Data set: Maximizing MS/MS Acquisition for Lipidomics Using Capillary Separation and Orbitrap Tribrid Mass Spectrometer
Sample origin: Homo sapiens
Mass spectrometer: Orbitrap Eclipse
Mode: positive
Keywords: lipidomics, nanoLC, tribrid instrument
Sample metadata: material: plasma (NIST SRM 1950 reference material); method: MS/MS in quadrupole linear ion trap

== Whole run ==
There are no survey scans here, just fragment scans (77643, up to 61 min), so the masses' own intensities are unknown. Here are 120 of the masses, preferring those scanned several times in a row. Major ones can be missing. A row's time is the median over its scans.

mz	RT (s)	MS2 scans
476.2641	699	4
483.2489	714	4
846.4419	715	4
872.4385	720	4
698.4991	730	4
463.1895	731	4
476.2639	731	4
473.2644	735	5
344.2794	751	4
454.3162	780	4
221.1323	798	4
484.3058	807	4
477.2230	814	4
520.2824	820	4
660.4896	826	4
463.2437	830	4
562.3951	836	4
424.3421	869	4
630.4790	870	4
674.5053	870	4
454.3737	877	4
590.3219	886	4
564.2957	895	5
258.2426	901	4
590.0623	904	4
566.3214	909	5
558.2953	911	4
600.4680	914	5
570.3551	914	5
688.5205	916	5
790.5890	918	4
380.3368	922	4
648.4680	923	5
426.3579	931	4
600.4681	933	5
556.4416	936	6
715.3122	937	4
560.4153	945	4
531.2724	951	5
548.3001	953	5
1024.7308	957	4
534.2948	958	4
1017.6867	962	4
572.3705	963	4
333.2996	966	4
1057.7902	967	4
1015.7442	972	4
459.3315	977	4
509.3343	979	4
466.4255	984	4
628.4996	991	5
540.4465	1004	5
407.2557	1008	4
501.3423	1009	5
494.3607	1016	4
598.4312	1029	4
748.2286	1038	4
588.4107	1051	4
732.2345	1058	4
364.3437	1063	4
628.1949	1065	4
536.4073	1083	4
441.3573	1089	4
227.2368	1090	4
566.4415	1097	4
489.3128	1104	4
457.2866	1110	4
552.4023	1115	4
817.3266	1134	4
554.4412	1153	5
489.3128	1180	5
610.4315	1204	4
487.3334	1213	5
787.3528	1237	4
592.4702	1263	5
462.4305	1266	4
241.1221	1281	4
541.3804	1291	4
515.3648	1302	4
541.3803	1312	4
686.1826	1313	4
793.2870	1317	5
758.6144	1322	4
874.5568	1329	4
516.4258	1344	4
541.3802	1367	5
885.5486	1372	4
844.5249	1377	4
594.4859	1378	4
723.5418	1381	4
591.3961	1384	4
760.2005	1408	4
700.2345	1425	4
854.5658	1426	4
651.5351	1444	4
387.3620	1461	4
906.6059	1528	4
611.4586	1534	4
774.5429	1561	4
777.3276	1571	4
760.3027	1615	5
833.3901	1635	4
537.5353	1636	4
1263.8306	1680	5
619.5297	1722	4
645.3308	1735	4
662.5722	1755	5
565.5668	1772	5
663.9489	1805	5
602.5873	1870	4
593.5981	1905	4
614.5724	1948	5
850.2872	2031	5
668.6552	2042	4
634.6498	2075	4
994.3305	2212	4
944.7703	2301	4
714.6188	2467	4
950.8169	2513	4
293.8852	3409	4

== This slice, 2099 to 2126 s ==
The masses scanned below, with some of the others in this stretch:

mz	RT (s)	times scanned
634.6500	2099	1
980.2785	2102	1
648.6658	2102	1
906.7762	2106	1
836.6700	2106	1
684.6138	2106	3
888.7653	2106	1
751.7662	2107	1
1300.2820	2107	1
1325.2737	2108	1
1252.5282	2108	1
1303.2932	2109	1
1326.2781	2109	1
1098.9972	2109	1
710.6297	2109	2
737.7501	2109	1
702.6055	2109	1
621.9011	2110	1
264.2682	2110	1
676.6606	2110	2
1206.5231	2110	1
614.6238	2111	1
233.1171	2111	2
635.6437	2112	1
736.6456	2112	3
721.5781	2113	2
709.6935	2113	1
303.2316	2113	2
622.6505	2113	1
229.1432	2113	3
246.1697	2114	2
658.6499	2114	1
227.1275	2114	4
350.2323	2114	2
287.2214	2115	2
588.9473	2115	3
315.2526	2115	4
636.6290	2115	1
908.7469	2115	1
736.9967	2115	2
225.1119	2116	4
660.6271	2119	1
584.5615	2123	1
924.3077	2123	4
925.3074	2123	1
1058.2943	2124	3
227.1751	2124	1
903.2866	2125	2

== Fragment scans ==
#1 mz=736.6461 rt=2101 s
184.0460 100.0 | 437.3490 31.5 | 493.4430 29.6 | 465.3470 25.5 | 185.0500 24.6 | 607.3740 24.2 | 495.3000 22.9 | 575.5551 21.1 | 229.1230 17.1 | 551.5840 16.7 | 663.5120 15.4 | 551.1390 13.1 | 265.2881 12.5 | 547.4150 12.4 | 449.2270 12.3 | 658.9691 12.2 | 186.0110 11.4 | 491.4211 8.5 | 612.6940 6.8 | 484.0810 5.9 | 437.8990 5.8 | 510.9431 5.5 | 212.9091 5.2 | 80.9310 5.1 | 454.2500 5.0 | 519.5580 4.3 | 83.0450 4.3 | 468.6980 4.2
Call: Tentative composition C45H86NO6+. This scan alone may not settle the call. Much of the strong signal is not assigned to this ion.

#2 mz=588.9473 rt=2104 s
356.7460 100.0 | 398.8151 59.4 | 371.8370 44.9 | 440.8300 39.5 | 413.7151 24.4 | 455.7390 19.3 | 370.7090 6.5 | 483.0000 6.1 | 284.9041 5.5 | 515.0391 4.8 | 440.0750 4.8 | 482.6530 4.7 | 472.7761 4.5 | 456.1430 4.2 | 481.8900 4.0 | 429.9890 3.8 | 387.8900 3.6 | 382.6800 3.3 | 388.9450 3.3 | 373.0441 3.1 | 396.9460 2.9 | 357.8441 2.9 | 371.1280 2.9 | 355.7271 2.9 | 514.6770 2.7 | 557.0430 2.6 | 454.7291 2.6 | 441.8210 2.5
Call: Reads as inorganic or metal-containing ion.

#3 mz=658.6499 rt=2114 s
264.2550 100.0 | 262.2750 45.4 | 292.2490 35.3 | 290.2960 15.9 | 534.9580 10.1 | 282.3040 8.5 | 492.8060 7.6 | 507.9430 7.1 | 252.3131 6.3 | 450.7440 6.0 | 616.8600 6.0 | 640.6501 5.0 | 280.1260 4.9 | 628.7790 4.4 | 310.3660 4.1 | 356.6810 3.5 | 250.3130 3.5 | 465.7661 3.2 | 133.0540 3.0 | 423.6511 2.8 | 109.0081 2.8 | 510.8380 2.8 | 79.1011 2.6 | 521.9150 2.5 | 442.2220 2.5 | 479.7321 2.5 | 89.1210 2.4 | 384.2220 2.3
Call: Tentative composition C44H84NO2+. Another ion of the same compound would help confirm this. Much of the strong signal is not assigned to this ion.

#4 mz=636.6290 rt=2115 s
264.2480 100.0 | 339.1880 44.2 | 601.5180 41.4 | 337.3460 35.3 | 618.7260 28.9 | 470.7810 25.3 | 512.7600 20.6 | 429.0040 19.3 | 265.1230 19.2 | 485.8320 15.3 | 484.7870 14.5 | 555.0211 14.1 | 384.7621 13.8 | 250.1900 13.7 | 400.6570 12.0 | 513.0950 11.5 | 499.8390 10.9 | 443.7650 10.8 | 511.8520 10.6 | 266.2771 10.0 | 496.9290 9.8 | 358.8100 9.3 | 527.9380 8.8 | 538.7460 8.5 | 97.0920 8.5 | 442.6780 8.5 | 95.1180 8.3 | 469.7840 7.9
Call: Tentative composition C41H82NO3+. Much of the strong signal is not assigned to this ion.

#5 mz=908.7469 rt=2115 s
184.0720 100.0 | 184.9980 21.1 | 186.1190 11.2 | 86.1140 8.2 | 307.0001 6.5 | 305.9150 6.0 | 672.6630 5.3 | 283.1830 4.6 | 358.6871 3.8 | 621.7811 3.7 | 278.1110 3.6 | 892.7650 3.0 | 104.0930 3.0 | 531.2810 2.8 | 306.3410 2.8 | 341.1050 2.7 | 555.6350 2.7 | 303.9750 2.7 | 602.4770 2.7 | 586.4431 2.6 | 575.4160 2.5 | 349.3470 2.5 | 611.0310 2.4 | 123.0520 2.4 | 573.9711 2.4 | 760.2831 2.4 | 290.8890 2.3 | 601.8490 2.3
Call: Probably PC O-46:4, C54H102NO7P, as [M+H]+.
Annotated peaks: m/z 184.0720 C5H15NO4P+ | m/z 672.6630 C45H86NO2+

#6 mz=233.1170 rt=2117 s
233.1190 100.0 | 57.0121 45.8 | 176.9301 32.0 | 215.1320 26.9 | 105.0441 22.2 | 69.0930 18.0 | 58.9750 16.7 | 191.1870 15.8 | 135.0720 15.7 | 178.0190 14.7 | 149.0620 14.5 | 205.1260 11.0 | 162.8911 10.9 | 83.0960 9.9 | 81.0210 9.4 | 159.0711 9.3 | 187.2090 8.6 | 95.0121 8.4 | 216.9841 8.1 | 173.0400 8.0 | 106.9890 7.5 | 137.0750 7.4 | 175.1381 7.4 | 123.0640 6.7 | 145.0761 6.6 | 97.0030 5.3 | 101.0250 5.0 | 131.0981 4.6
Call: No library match. No formula scored well.

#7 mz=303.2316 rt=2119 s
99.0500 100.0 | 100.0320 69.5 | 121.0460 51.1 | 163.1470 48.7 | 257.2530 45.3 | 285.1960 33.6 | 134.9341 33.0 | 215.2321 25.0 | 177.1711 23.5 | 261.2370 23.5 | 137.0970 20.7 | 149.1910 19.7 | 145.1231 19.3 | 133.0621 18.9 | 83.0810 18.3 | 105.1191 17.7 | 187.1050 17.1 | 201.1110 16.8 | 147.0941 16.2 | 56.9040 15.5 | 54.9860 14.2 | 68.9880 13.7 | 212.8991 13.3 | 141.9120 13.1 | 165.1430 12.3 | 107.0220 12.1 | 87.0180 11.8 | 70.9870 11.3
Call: Tentative composition C20H31O2+. Much of the strong signal is not assigned to this ion.

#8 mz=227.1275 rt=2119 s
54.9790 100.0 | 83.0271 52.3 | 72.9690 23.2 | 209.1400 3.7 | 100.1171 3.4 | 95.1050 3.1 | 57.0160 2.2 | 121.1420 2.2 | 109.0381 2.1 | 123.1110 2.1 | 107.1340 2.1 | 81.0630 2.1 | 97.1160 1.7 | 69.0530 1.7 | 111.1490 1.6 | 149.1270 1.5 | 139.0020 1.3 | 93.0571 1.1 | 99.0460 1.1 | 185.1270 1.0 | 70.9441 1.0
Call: The ion is C12H19O4+. This scan alone may not settle the call. Much of the strong signal is not assigned to this ion.

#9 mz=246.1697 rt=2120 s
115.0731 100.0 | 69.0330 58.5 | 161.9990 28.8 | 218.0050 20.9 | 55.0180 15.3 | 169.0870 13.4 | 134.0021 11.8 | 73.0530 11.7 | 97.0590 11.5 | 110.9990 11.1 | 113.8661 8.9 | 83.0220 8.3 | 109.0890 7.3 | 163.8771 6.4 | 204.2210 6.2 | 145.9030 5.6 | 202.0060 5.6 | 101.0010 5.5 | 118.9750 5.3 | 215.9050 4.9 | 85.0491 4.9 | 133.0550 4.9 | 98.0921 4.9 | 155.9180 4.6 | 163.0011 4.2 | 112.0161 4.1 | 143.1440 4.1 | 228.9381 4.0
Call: Tentative composition C12H24NO4+. Much of the strong signal is not assigned to this ion.

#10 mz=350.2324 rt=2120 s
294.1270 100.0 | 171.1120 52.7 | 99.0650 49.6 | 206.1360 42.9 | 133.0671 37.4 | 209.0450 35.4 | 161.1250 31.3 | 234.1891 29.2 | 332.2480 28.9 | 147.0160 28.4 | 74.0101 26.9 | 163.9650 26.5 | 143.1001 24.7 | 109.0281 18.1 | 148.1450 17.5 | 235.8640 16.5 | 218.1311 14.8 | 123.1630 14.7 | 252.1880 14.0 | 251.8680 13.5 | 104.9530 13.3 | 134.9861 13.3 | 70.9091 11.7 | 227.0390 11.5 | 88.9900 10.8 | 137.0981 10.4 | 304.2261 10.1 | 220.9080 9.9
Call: Tentative composition C20H32NO4+. Much of the strong signal is not assigned to this ion.

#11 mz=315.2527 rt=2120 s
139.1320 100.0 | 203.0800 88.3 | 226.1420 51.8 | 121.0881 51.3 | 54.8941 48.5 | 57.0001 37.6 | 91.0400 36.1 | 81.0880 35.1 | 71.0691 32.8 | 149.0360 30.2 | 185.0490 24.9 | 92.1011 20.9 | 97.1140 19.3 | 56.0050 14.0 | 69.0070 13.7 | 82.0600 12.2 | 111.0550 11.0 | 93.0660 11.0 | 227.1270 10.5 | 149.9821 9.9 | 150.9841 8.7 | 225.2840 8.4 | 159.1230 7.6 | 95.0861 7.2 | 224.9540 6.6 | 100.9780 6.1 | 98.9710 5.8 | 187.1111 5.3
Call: The ion is C18H35O4+. This scan alone may not settle the call. Much of the strong signal is not assigned to this ion.

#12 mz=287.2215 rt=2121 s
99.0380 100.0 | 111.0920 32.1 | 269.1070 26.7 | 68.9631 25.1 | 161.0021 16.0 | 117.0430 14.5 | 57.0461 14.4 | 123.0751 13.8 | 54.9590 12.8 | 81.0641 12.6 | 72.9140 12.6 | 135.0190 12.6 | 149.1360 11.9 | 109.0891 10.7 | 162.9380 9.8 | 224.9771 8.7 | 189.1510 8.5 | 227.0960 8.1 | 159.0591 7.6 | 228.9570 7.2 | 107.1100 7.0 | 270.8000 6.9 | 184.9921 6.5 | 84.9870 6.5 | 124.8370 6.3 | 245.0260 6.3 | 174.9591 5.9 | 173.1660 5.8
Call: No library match. No formula scored well.

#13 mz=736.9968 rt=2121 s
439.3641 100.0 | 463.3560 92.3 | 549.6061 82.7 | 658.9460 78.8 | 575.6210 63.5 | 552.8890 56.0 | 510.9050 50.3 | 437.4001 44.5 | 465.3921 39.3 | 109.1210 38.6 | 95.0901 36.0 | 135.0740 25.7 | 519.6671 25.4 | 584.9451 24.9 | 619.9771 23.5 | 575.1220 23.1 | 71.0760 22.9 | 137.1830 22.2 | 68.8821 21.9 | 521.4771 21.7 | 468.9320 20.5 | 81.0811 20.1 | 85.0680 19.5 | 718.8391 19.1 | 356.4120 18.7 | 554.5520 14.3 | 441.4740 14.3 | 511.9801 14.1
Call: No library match. No formula scored well. Precursor loses C6H6 to 658.9460.

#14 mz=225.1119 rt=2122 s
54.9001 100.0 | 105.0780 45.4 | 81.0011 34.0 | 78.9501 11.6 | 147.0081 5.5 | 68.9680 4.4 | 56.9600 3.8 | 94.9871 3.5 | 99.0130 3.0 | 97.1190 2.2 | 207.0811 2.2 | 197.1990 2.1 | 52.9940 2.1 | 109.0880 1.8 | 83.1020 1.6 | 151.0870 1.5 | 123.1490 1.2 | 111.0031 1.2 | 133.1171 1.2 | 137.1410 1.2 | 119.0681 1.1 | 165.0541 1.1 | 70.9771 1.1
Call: The ion is C12H17O4+. This scan alone may not settle the call. Much of the strong signal is not assigned to this ion.

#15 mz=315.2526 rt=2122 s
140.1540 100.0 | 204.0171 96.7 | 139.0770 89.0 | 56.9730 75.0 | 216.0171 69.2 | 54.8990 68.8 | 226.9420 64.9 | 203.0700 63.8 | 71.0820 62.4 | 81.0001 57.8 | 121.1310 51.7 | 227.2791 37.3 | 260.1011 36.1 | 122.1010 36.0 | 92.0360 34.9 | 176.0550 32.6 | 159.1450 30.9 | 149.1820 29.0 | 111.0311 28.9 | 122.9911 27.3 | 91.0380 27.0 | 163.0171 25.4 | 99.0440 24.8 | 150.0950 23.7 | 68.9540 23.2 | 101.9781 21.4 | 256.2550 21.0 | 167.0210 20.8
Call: Tentative composition C18H35O4+. This scan alone may not settle the call. Much of the strong signal is not assigned to this ion.

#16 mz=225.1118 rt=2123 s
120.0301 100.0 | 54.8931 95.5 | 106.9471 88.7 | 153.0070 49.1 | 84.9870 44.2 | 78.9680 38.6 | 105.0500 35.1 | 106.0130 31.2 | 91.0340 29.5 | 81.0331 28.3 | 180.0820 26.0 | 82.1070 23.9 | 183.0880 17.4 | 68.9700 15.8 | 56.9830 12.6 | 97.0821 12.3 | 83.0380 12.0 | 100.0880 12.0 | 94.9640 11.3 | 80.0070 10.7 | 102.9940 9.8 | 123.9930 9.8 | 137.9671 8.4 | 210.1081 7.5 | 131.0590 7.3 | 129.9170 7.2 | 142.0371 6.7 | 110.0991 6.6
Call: Tentative composition C12H17O4+. This scan alone may not settle the call. Much of the strong signal is not assigned to this ion.

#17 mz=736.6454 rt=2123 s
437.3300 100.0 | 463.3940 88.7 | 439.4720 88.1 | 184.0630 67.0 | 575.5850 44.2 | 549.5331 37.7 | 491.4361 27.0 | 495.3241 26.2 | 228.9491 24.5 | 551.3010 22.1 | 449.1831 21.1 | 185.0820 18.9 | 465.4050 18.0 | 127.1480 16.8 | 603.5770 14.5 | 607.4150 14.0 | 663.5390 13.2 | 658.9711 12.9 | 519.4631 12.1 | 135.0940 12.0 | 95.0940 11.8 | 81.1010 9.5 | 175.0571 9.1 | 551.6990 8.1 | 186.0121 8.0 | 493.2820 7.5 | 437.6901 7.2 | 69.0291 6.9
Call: Tentative composition C45H86NO6+. This scan alone may not settle the call.

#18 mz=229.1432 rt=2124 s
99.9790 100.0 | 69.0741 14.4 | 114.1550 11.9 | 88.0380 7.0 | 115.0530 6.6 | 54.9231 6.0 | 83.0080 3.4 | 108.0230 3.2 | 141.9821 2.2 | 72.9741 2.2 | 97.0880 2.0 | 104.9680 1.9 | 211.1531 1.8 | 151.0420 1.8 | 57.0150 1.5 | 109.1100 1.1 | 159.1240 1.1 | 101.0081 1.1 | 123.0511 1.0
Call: Tentative composition C12H21O4+. Another ion of the same compound would help confirm this.

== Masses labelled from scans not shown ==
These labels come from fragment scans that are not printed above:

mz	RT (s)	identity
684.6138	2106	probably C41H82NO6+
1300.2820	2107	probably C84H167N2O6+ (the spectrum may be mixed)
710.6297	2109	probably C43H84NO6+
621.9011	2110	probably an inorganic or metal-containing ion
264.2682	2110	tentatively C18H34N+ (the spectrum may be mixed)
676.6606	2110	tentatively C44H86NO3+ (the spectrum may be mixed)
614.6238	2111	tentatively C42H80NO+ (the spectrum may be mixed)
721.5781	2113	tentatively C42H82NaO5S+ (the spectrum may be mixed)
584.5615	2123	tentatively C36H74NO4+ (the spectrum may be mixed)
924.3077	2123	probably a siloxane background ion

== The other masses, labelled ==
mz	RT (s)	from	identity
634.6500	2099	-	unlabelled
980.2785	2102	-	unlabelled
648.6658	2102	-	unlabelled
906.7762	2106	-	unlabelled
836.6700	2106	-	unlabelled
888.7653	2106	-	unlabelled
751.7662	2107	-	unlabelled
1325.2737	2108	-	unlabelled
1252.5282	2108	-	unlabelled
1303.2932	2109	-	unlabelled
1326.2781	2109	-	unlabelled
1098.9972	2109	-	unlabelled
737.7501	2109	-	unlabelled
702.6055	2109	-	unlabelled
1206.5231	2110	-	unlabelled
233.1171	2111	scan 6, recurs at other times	unlabelled (perhaps background, or a peak's tail)
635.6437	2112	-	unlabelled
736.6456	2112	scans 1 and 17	tentatively C45H86NO6+ (the spectrum may be mixed)
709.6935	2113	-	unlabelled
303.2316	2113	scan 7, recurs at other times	tentatively C20H31O2+ (the spectrum may be mixed) (perhaps background, or a peak's tail)
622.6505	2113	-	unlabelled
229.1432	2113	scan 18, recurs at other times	tentatively C12H21O4+ (perhaps background, or a peak's tail)
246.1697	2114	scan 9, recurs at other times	tentatively C12H24NO4+ (the spectrum may be mixed) (perhaps background, or a peak's tail)
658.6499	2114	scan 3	tentatively C44H84NO2+ (the spectrum may be mixed)
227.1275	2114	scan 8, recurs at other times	probably C12H19O4+ (the spectrum may be mixed) (perhaps background, or a peak's tail)
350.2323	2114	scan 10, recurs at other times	tentatively C20H32NO4+ (the spectrum may be mixed) (perhaps background, or a peak's tail)
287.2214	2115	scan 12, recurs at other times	unlabelled (perhaps background, or a peak's tail)
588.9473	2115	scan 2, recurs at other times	probably an inorganic or metal-containing ion (perhaps background, or a peak's tail)
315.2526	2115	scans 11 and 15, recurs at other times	probably C18H35O4+ (the spectrum may be mixed) (perhaps background, or a peak's tail)
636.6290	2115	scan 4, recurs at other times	tentatively C41H82NO3+ (the spectrum may be mixed) (perhaps background, or a peak's tail)
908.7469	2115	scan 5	likely PC O-46:4, C54H102NO7P [M+H]+
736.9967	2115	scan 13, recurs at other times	unlabelled (perhaps background, or a peak's tail)
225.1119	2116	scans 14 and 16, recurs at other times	probably C12H17O4+ (the spectrum may be mixed) (perhaps background, or a peak's tail)
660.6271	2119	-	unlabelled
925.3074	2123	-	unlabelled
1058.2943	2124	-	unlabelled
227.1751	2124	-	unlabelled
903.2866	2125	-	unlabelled